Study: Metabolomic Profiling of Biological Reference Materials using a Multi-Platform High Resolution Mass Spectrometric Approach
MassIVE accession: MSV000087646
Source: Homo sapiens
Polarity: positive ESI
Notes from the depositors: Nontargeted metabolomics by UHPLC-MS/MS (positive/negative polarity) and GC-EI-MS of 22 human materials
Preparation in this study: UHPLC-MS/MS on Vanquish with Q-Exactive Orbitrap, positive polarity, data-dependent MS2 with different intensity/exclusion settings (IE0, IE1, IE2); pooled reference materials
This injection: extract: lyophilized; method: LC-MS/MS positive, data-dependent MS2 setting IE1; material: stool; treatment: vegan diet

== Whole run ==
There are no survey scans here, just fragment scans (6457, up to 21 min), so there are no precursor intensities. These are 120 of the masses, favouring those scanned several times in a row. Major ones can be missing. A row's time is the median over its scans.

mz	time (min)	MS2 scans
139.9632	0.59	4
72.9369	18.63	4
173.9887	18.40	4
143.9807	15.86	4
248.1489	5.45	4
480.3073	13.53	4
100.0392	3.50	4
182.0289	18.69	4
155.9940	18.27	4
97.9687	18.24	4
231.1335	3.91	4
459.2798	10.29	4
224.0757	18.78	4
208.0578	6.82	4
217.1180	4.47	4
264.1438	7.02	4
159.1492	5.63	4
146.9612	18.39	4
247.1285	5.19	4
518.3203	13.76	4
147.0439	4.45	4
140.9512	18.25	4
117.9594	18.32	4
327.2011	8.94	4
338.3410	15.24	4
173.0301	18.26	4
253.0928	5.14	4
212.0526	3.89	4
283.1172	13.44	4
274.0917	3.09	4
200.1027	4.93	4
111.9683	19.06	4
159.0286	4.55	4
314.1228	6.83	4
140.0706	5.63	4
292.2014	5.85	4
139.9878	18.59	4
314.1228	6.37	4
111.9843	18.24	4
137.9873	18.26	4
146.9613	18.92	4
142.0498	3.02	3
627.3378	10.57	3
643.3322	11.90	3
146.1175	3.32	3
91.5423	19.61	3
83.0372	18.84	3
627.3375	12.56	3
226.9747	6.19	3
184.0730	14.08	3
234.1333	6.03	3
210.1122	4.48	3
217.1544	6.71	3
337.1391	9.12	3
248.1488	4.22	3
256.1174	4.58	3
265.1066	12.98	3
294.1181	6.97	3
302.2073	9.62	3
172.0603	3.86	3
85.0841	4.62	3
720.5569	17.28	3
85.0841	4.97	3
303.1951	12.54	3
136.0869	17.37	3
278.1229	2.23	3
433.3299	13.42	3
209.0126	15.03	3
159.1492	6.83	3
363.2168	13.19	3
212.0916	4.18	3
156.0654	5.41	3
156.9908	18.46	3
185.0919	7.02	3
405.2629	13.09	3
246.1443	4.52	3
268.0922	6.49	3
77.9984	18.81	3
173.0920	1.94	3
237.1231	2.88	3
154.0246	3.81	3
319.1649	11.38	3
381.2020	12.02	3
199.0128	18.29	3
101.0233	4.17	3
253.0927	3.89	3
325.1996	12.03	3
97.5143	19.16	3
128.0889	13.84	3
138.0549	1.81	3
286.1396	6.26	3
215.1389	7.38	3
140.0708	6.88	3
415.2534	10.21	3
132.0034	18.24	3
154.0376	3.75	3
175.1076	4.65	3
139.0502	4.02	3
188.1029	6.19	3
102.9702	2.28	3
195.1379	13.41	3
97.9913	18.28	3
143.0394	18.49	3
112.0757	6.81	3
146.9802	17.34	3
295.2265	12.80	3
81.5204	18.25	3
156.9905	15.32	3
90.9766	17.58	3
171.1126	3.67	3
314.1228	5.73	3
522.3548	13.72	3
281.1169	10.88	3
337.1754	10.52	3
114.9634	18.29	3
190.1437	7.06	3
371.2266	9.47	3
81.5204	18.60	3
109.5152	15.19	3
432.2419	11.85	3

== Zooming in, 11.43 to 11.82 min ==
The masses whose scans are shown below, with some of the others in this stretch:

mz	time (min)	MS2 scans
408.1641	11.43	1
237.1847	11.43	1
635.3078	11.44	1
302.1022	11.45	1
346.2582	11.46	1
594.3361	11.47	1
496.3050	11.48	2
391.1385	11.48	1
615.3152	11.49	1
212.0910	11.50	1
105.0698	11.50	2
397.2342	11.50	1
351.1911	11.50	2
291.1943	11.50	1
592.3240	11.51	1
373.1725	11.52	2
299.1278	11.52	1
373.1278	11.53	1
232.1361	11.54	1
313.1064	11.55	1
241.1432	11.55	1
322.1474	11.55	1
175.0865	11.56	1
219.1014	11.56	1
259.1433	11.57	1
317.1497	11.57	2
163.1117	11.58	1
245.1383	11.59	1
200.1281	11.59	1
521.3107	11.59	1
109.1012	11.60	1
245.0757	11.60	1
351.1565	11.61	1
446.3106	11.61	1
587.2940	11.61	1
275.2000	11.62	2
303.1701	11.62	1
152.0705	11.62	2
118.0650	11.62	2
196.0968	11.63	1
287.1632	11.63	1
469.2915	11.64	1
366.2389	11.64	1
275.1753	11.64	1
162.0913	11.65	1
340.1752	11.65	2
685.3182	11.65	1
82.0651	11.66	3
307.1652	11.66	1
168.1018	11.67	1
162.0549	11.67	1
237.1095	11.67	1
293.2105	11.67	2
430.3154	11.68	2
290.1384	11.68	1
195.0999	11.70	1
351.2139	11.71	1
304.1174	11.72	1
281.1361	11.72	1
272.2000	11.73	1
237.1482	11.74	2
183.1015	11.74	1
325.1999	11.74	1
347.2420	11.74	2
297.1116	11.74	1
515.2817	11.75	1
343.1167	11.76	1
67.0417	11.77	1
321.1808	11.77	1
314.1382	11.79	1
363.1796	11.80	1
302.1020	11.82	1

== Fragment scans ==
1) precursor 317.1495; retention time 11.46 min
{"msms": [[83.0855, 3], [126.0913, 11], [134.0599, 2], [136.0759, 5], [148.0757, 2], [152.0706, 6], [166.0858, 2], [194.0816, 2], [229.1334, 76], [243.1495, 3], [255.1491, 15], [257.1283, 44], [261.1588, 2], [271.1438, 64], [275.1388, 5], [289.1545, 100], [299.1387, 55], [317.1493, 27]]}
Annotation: Likely formula C17H20N2O4 ([M+H]+, ion C17H21N2O4+). Estimated probability 0.85. Class: Tetrapyrroles and derivatives.
Candidates for C17H20N2O4 [M+H]+, with the chance of each:
  CCC1=C(C)C(=O)NC1=Cc1[nH]c(C=O)c(CCC(=O)O)c1C (in silico), p=0.11
  CCC1=C(C)C(=Cc2[nH]c(C=O)c(CCC(=O)O)c2C)NC1=O (in silico), p=0.05
  none of these, p=0.84
Annotated peaks:
  317.1493: C17H21N2O4+ precursor
  299.1387: C17H19N2O3+ (loss of H2O)
  289.1545: C16H21N2O3+ (loss of CO)
  275.1388: C15H19N2O3+ (loss of C2H2O)
  271.1438: C16H19N2O2+ (loss of CH2O2)
  257.1283: C15H17N2O2+ (loss of C2H4O2)
  255.1491: C16H19N2O+ (loss of CH2O3)
  229.1334: C14H17N2O+ (loss of C3H4O3)
  152.0706: C8H10NO2+
  136.0759: C8H10NO+
  126.0913: C7H12NO+

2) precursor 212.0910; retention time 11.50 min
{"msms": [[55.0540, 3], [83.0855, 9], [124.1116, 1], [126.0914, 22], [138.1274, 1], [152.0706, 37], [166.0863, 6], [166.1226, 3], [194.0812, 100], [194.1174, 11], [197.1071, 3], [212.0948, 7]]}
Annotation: Best ion formula, uncertain: C10H14NO4+. Estimated probability 0.67.
Annotated peaks:
  194.0812: C10H12NO3+ (loss of H2O)
  166.0863: C9H12NO2+ (loss of CH2O2)
  152.0706: C8H10NO2+ (loss of C2H4O2)
  126.0914: C7H12NO+ (loss of C3H2O3)
  83.0855: C6H11+

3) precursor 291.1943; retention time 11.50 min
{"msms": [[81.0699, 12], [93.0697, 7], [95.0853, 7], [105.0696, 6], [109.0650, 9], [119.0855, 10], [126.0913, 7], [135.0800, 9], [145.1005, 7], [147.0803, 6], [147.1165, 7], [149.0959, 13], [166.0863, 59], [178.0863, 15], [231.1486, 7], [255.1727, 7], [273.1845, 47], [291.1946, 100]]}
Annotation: Best ion formula, uncertain: C18H27O3+. This scan alone may not settle the call. Estimated probability 0.78.
Annotated peaks:
  291.1946: C18H27O3+ precursor
  273.1845: C18H25O2+ (loss of H2O)
  149.0959: C10H13O+
  147.1165: C11H15+
  147.0803: C10H11O+
  145.1005: C11H13+
  135.0800: C9H11O+
  119.0855: C9H11+
  109.0650: C7H9O+
  105.0696: C8H9+
  95.0853: C7H11+
  93.0697: C7H9+
  81.0699: C6H9+

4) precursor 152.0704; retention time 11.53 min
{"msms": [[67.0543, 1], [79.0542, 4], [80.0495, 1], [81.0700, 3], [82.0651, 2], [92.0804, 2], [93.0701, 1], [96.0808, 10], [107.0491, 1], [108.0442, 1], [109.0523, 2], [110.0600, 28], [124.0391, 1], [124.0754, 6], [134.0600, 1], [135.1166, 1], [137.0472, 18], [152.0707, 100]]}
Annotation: Ion formula C8H10NO2+; adduct and structure open. Estimated probability 1.00.
Annotated peaks:
  152.0707: C8H10NO2+ precursor
  137.0472: C7H7NO2+•
  134.0600: C8H8NO+ (loss of H2O)
  124.0754: C7H10NO+ (loss of CO)
  124.0391: C6H6NO2+ (loss of C2H4)
  110.0600: C6H8NO+ (loss of C2H2O)
  108.0442: C6H6NO+ (loss of C2H4O)
  107.0491: C7H7O+ (loss of CH3NO)
  96.0808: C6H10N+ (loss of C2O2)
  93.0701: C7H9+ (loss of CHNO2)
  82.0651: C5H8N+ (loss of C3H2O2)
  81.0700: C6H9+ (loss of C2HNO2)
  80.0495: C5H6N+ (loss of C3H4O2)
  79.0542: C6H7+ (loss of C2H3NO2)
  67.0543: C5H7+ (loss of C3H3NO2)

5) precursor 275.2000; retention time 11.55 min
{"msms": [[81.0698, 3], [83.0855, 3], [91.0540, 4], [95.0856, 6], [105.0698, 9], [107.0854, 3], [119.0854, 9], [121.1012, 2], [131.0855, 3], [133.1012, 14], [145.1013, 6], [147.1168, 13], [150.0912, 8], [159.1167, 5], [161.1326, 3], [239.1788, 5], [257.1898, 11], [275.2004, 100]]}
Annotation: Ion formula C18H27O2+; adduct and structure open. Estimated probability 1.00. Class: Fatty Acyls.
Annotated peaks:
  275.2004: C18H27O2+ precursor
  257.1898: C18H25O+ (loss of H2O)
  239.1788: C18H23+ (loss of 2 H2O)
  161.1326: C12H17+
  159.1167: C12H15+
  147.1168: C11H15+
  145.1013: C11H13+
  133.1012: C10H13+
  131.0855: C10H11+
  121.1012: C9H13+
  119.0854: C9H11+
  107.0854: C8H11+
  105.0698: C8H9+
  95.0856: C7H11+
  91.0540: C7H7+
  83.0855: C6H11+
  81.0698: C6H9+

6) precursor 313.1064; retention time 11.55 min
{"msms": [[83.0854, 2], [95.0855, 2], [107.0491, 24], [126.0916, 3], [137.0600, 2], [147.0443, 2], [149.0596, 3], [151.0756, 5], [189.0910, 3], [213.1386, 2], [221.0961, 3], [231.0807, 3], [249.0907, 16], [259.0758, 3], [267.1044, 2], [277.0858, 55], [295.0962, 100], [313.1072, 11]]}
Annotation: Likely formula C18H16O5 ([M+H]+, ion C18H17O5+). Estimated probability 0.84.
Annotated peaks:
  313.1072: C18H17O5+ precursor
  295.0962: C18H15O4+ (loss of H2O)
  277.0858: C18H13O3+ (loss of 2 H2O)
  249.0907: C17H13O2+ (loss of CH2O2 + H2O)
  151.0756: C9H11O2+
  107.0491: C7H7O+

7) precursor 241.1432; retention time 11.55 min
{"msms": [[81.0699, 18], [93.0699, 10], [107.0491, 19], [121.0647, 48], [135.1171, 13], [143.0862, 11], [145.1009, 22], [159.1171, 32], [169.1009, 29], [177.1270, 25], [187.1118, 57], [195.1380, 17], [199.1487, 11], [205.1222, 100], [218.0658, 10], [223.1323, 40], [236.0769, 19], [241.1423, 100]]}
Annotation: Likely formula C13H20O4 ([M+H]+, ion C13H21O4+). Estimated probability 0.78.
Annotated peaks:
  241.1423: C13H21O4+ precursor
  223.1323: C13H19O3+ (loss of H2O)
  205.1222: C13H17O2+ (loss of 2 H2O)
  195.1380: C12H19O2+ (loss of CH2O2)
  187.1118: C13H15O+ (loss of 3 H2O)
  177.1270: C12H17O+ (loss of CH2O2 + H2O)
  169.1009: C13H13+
  159.1171: C12H15+
  145.1009: C11H13+
  143.0862: C11H11+
  135.1171: C10H15+
  121.0647: C8H9O+
  107.0491: C7H7O+
  93.0699: C7H9+
  81.0699: C6H9+

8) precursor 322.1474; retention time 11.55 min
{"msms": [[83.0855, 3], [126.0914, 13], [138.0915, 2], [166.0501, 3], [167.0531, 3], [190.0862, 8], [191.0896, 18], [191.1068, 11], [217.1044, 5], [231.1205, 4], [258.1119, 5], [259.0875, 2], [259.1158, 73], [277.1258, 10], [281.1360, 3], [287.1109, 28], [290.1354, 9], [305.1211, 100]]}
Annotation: Neutral losses: NH3 to 305.1211, H2O + NH3 to 287.1109. Candidate ion formulas, none certain: C17H24NO3S+ 0.50. If right, neutral C17H23NO3S, [M+H]+. Under C17H24NO3S+: assigned ions: 305.1211 C17H21O3S+, 287.1109 C17H19O2S+, 277.1258 C16H21O2S+, 259.1158 C16H19OS+, 258.1119 C15H16NO3+, 217.1044 C14H17S+, 191.1068 C12H15O2+, 191.0896 C12H15S+, 190.0862 C11H12NO2+, 126.0914 C7H12NO+. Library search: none.

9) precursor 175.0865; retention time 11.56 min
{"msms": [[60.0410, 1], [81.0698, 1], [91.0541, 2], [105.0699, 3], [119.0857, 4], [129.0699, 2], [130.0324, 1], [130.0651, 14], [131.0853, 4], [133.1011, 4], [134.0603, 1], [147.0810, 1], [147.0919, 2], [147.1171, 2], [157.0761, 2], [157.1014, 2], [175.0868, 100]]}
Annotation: Likely formula C10H10N2O ([M+H]+, ion C10H11N2O+). Estimated probability 0.72.
Candidates for C10H10N2O [M+H]+, with the chance of each:
  1,3-dihydro-5-methyl-2h-1,4-benzodiazepen-2-one, CC1=NCC(O)=Nc2ccccc21, p=0.19
  indole-3-acetamide, NC(=O)Cc1c[nH]c2ccccc12, p=0.04
  none of these, p=0.77
Annotated peaks:
  175.0868: C10H11N2O+ precursor
  157.0761: C10H9N2+ (loss of H2O)
  147.0919: C9H11N2+ (loss of CO)
  134.0603: C8H8NO+ (loss of C2H3N)
  130.0651: C9H8N+ (loss of CH3NO)
  119.0857: C9H11+ (loss of CN2O)
  105.0699: C8H9+ (loss of C2H2N2O)
  91.0541: C7H7+ (loss of C3H4N2O)
  81.0698: C6H9+ (loss of C4H2N2O)

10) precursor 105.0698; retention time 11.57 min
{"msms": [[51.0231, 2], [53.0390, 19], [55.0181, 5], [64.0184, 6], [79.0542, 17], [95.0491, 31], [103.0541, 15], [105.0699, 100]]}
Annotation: Ion formula C8H9+; adduct and structure open.

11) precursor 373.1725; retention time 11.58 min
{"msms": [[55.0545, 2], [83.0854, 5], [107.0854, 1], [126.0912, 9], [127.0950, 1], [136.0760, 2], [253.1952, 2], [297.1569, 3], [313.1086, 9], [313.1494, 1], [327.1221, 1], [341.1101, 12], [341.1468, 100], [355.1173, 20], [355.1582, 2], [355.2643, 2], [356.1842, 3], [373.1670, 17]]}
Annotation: Neutral losses: CH4O to 341.1468. By mass alone: 126.0912 C7H12NO+, 83.0854 C6H11+. No confident formula. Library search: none.

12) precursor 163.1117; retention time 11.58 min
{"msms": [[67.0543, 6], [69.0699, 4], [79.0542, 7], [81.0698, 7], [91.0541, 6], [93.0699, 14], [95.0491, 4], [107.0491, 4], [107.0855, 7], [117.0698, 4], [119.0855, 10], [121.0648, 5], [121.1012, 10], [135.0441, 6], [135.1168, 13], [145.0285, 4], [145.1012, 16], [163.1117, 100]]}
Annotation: Ion formula C11H15O+; adduct and structure open. Estimated probability 1.00.
Annotated peaks:
  163.1117: C11H15O+ precursor
  145.1012: C11H13+ (loss of H2O)
  135.1168: C10H15+ (loss of CO)
  121.1012: C9H13+ (loss of C2H2O)
  121.0648: C8H9O+ (loss of C3H6)
  119.0855: C9H11+ (loss of C2H4O)
  117.0698: C9H9+ (loss of C2H6O)
  107.0855: C8H11+ (loss of C3H4O)
  107.0491: C7H7O+ (loss of C4H8)
  95.0491: C6H7O+ (loss of C5H8)
  93.0699: C7H9+ (loss of C4H6O)
  91.0541: C7H7+ (loss of C4H8O)
  81.0698: C6H9+ (loss of C5H6O)
  79.0542: C6H7+ (loss of C5H8O)
  69.0699: C5H9+ (loss of C6H6O)
  67.0543: C5H7+ (loss of C6H8O)

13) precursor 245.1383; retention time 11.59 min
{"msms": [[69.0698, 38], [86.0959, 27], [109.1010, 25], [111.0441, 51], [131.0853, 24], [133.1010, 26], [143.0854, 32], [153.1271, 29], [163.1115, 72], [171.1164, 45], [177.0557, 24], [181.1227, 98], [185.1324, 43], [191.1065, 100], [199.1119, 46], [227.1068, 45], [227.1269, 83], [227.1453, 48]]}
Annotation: Neutral losses: H2O to 227.1269, 3 H2O to 191.1065, CH2O2 + H2O to 181.1227. By mass alone: 153.1271 C10H17O+, 111.0441 C6H7O2+, 109.1010 C8H13+, 86.0959 C5H12N+, 69.0698 C5H9+. Often a marker: 86.0959 (leucine or isoleucine immonium); isomers are possible. No confident formula. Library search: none.

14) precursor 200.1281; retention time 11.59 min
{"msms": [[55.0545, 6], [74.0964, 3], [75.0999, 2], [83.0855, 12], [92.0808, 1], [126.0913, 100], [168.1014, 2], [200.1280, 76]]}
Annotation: Ion formula C10H18NO3+; adduct and structure open. Estimated probability 1.00.
Annotated peaks:
  200.1280: C10H18NO3+ precursor
  126.0913: C7H12NO+ (loss of C3H6O2)
  83.0855: C6H11+
  55.0545: C4H7+

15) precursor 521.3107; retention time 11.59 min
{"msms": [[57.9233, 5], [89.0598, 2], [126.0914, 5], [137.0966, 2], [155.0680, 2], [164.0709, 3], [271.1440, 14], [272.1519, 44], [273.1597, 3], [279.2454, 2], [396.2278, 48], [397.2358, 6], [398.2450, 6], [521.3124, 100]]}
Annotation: Best ion formula, uncertain: C29H45O8+. Another ion of the same compound would help confirm this. Some main peaks are unassigned, so the spectrum may be mixed.

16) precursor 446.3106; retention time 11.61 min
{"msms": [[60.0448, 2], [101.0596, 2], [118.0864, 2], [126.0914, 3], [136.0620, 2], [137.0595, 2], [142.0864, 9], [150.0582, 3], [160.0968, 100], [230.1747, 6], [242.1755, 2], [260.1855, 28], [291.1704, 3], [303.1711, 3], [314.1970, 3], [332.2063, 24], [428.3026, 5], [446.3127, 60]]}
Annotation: Best ion formula, uncertain: C23H44NO7+. Estimated probability 0.54.
Candidates for C23H43NO7 [M+H]+, with the chance of each:
  CCC1CCC(C)C(OC2C(C)CC(C)C(OC3OCC(C)(O)C(NC)C3O)C2O)O1, p=0.33
  none of these, p=0.67
Annotated peaks:
  446.3127: C23H44NO7+ precursor
  332.2063: C16H30NO6+
  260.1855: C13H26NO4+
  230.1747: C12H24NO3+
  160.0968: C7H14NO3+
  142.0864: C7H12NO2+

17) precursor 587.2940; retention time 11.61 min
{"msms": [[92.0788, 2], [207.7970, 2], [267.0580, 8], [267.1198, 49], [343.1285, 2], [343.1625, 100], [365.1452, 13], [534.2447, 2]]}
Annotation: Candidate ion formulas, none certain: C29H44N2NaO9+ 0.13. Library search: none.

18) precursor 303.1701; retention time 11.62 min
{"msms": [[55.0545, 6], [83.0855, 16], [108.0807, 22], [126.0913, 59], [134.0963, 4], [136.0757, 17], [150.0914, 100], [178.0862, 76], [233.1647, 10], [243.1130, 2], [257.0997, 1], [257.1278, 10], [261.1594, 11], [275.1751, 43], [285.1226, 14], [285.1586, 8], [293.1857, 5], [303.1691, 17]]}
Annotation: Ion formula C17H23N2O3+; adduct and structure open. Estimated probability 0.99.
Annotated peaks:
  303.1691: C17H23N2O3+ precursor
  285.1586: C17H21N2O2+ (loss of H2O)
  275.1751: C16H23N2O2+ (loss of CO)
  261.1594: C15H21N2O2+ (loss of C2H2O)
  257.1278: C15H17N2O2+ (loss of C2H6O)
  233.1647: C14H21N2O+ (loss of C3H2O2)
  178.0862: C10H12NO2+
  150.0914: C9H12NO+
  136.0757: C8H10NO+
  126.0913: C7H12NO+
  108.0807: C7H10N+
  83.0855: C6H11+
  55.0545: C4H7+

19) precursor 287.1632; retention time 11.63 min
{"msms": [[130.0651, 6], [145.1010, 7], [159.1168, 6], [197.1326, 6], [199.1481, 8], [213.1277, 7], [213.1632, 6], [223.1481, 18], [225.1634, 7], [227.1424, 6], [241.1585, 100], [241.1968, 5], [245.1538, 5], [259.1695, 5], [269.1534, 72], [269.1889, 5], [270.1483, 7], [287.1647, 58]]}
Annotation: Ion formula C18H23O3+; adduct and structure open. Estimated probability 0.99.
Annotated peaks:
  287.1647: C18H23O3+ precursor
  269.1534: C18H21O2+ (loss of H2O)
  259.1695: C17H23O2+ (loss of CO)
  245.1538: C16H21O2+ (loss of C2H2O)
  241.1585: C17H21O+ (loss of CH2O2)
  227.1424: C16H19O+ (loss of C2H4O2)
  225.1634: C17H21+ (loss of CH2O3)
  223.1481: C17H19+ (loss of CH2O2 + H2O)
  213.1632: C16H21+ (loss of C2H2O3)
  213.1277: C15H17O+ (loss of C3H6O2)
  199.1481: C15H19+ (loss of C3H4O3)
  197.1326: C15H17+ (loss of C3H6O3)
  159.1168: C12H15+
  145.1010: C11H13+

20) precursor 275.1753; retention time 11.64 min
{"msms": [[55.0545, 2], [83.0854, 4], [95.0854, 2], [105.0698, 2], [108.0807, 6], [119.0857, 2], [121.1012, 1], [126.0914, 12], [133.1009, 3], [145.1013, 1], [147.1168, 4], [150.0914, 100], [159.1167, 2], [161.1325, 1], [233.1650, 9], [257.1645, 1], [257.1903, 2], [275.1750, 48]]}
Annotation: Best ion formula, uncertain: C16H23N2O2+. Estimated probability 0.73.
Annotated peaks:
  275.1750: C16H23N2O2+ precursor
  233.1650: C14H21N2O+ (loss of C2H2O)
  150.0914: C9H12NO+
  126.0914: C7H12NO+
  108.0807: C7H10N+
  83.0854: C6H11+

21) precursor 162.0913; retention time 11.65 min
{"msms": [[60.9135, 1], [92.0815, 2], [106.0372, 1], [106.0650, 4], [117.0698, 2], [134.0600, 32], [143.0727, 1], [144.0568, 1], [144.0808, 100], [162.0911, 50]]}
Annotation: Likely formula C10H11NO ([M+H]+, ion C10H12NO+). Estimated probability 0.98.
Candidates for C10H11NO [M+H]+, with the chance of each:
  Indole-3-ethanol, OCCc1c[nH]c2ccccc12, p=0.16
  6-methyl-2,3-dihydro-1H-quinolin-4-one, Cc1ccc2c(c1)C(=O)CCN2, p=0.04
  none of these, p=0.80
Annotated peaks:
  162.0911: C10H12NO+ precursor
  144.0808: C10H10N+ (loss of H2O)
  134.0600: C8H8NO+ (loss of C2H4)

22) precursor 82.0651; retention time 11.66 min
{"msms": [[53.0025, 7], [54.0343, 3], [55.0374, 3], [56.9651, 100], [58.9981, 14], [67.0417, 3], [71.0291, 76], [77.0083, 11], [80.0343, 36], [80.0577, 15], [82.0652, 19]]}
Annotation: Ion formula C5H8N+; adduct and structure open. Another ion of the same compound would help confirm this. Some main peaks are unassigned, so the spectrum may be mixed.

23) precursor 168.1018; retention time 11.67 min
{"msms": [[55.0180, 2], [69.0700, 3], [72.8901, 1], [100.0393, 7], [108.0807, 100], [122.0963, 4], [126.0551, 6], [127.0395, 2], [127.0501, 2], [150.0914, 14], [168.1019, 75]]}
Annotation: Ion formula C9H14NO2+; adduct and structure open. May be an in-source fragment. Estimated probability 1.00.
Annotated peaks:
  168.1019: C9H14NO2+ precursor
  150.0914: C9H12NO+ (loss of H2O)
  126.0551: C6H8NO2+ (loss of C3H6)
  122.0963: C8H12N+ (loss of CH2O2)
  108.0807: C7H10N+ (loss of C2H4O2)
  100.0393: C4H6NO2+ (loss of C5H8)

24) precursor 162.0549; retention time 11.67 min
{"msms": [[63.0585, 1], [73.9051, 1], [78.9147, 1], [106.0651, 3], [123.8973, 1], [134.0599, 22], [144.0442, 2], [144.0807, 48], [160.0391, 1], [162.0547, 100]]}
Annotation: Likely formula C9H7NO2 ([M+H]+, ion C9H8NO2+).

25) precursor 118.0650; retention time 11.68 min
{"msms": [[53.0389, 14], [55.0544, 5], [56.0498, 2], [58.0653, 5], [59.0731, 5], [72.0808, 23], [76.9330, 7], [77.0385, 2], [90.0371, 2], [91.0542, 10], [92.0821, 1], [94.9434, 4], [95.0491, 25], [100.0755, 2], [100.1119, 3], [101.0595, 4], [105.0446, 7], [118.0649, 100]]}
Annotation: Best ion formula, uncertain: C8H8N+.

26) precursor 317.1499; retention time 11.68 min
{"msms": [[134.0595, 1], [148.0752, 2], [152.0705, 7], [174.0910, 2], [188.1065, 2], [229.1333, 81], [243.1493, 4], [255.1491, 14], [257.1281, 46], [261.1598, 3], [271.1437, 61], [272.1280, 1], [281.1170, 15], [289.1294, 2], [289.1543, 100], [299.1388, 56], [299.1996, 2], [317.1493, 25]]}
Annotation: Likely formula C17H20N2O4 ([M+H]+, ion C17H21N2O4+). Estimated probability 0.86. Class: Tetrapyrroles and derivatives.
Candidates for C17H20N2O4 [M+H]+, with the chance of each:
  CCC1=C(C)C(=O)NC1=Cc1[nH]c(C=O)c(CCC(=O)O)c1C (in silico), p=0.11
  CCC1=C(C)C(=Cc2[nH]c(C=O)c(CCC(=O)O)c2C)NC1=O (in silico), p=0.05
  none of these, p=0.84
Annotated peaks:
  317.1493: C17H21N2O4+ precursor
  299.1388: C17H19N2O3+ (loss of H2O)
  289.1543: C16H21N2O3+ (loss of CO)
  271.1437: C16H19N2O2+ (loss of CH2O2)
  257.1281: C15H17N2O2+ (loss of C2H4O2)
  255.1491: C16H19N2O+ (loss of CH2O3)
  229.1333: C14H17N2O+ (loss of C3H4O3)
  152.0705: C8H10NO2+

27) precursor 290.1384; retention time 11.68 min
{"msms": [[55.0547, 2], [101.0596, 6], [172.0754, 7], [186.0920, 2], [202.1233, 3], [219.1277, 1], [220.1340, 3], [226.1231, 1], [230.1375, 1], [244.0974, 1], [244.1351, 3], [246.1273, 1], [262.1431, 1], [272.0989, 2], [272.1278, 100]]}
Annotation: Ion formula C16H20NO4+; adduct and structure open. Estimated probability 1.00.
Annotated peaks:
  272.1278: C16H18NO3+ (loss of H2O)
  172.0754: C11H10NO+
  101.0596: C5H9O2+

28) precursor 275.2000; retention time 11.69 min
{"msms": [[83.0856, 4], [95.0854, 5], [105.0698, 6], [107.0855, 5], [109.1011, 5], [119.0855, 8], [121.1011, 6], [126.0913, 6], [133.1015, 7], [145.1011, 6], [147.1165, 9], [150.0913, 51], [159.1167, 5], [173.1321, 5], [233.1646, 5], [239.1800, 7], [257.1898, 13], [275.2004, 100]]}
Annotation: Best ion formula, uncertain: C18H27O2+. Estimated probability 0.70.
Annotated peaks:
  275.2004: C18H27O2+ precursor
  257.1898: C18H25O+ (loss of H2O)
  239.1800: C18H23+ (loss of 2 H2O)
  173.1321: C13H17+
  159.1167: C12H15+
  147.1165: C11H15+
  145.1011: C11H13+
  133.1015: C10H13+
  121.1011: C9H13+
  119.0855: C9H11+
  109.1011: C8H13+
  107.0855: C8H11+
  105.0698: C8H9+
  95.0854: C7H11+
  83.0856: C6H11+

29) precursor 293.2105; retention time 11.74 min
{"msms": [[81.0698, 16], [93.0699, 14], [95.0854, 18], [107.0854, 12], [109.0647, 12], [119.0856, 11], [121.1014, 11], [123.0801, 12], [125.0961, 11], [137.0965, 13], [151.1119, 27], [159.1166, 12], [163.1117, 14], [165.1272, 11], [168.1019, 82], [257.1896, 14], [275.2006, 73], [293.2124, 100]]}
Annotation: Ion formula C18H29O3+; adduct and structure open. Estimated probability 1.00. Class: Fatty Acyls.
Annotated peaks:
  293.2124: C18H29O3+ precursor
  275.2006: C18H27O2+ (loss of H2O)
  257.1896: C18H25O+ (loss of 2 H2O)
  165.1272: C11H17O+
  163.1117: C11H15O+
  159.1166: C12H15+
  151.1119: C10H15O+
  137.0965: C9H13O+
  125.0961: C8H13O+
  123.0801: C8H11O+
  121.1014: C9H13+
  119.0856: C9H11+
  109.0647: C7H9O+
  107.0854: C8H11+
  95.0854: C7H11+
  93.0699: C7H9+
  81.0698: C6H9+

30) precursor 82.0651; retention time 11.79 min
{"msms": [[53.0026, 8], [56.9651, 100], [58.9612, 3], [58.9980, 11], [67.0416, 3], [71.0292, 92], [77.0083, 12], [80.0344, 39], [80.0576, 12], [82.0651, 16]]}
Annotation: Ion formula C5H8N+; adduct and structure open. Another ion of the same compound would help confirm this. Some main peaks are unassigned, so the spectrum may be mixed.

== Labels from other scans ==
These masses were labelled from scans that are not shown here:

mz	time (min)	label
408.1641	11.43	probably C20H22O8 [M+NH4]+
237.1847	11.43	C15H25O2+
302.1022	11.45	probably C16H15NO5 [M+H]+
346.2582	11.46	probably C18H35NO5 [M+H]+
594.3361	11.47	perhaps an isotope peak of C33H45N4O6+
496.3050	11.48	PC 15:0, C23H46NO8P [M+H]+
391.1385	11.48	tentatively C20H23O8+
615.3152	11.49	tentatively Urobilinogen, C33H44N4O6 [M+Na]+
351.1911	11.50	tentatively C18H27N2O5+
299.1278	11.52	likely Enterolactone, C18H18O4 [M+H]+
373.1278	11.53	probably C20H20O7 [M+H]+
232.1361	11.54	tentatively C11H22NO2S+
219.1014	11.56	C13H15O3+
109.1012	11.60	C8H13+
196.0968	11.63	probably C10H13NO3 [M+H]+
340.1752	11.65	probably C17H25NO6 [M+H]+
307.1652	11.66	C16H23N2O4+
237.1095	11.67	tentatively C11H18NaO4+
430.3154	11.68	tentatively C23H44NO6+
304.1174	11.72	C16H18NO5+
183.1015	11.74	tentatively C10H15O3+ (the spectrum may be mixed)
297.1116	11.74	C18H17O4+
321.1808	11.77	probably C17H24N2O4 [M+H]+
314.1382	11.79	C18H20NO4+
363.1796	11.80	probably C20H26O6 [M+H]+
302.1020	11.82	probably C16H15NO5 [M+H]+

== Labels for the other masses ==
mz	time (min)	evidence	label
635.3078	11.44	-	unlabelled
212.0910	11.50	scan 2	tentatively C10H14NO4+
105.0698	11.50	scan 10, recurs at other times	probably C8H9+ (perhaps background, or a peak's tail)
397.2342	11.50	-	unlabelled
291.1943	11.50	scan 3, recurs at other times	tentatively C18H27O3+ (perhaps background, or a peak's tail)
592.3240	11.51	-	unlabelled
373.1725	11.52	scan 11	unlabelled
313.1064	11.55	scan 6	probably C18H16O5 [M+H]+
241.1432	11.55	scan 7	probably C13H20O4 [M+H]+
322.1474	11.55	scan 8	unlabelled
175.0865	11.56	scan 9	probably C10H10N2O [M+H]+
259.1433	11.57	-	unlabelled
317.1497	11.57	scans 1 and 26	probably C17H20N2O4 [M+H]+
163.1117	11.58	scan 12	C11H15O+
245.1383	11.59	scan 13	unlabelled
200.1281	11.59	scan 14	C10H18NO3+
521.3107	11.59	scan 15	tentatively C29H45O8+ (the spectrum may be mixed)
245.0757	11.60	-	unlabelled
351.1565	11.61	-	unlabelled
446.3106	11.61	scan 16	tentatively C23H44NO7+
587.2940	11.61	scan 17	unlabelled
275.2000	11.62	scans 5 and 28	C18H27O2+
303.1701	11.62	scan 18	C17H23N2O3+
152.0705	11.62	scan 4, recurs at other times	C8H10NO2+ (perhaps background, or a peak's tail)
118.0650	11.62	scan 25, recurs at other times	tentatively C8H8N+ (perhaps background, or a peak's tail)
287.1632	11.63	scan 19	C18H23O3+
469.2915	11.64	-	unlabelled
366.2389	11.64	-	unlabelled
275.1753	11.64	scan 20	tentatively C16H23N2O2+
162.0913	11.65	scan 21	probably C10H11NO [M+H]+
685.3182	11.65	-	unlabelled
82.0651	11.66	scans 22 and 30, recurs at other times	probably C5H8N+ (the spectrum may be mixed) (perhaps background, or a peak's tail)
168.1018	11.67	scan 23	C9H14NO2+
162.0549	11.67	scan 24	probably C9H7NO2 [M+H]+
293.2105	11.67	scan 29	C18H29O3+
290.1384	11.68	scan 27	C16H20NO4+
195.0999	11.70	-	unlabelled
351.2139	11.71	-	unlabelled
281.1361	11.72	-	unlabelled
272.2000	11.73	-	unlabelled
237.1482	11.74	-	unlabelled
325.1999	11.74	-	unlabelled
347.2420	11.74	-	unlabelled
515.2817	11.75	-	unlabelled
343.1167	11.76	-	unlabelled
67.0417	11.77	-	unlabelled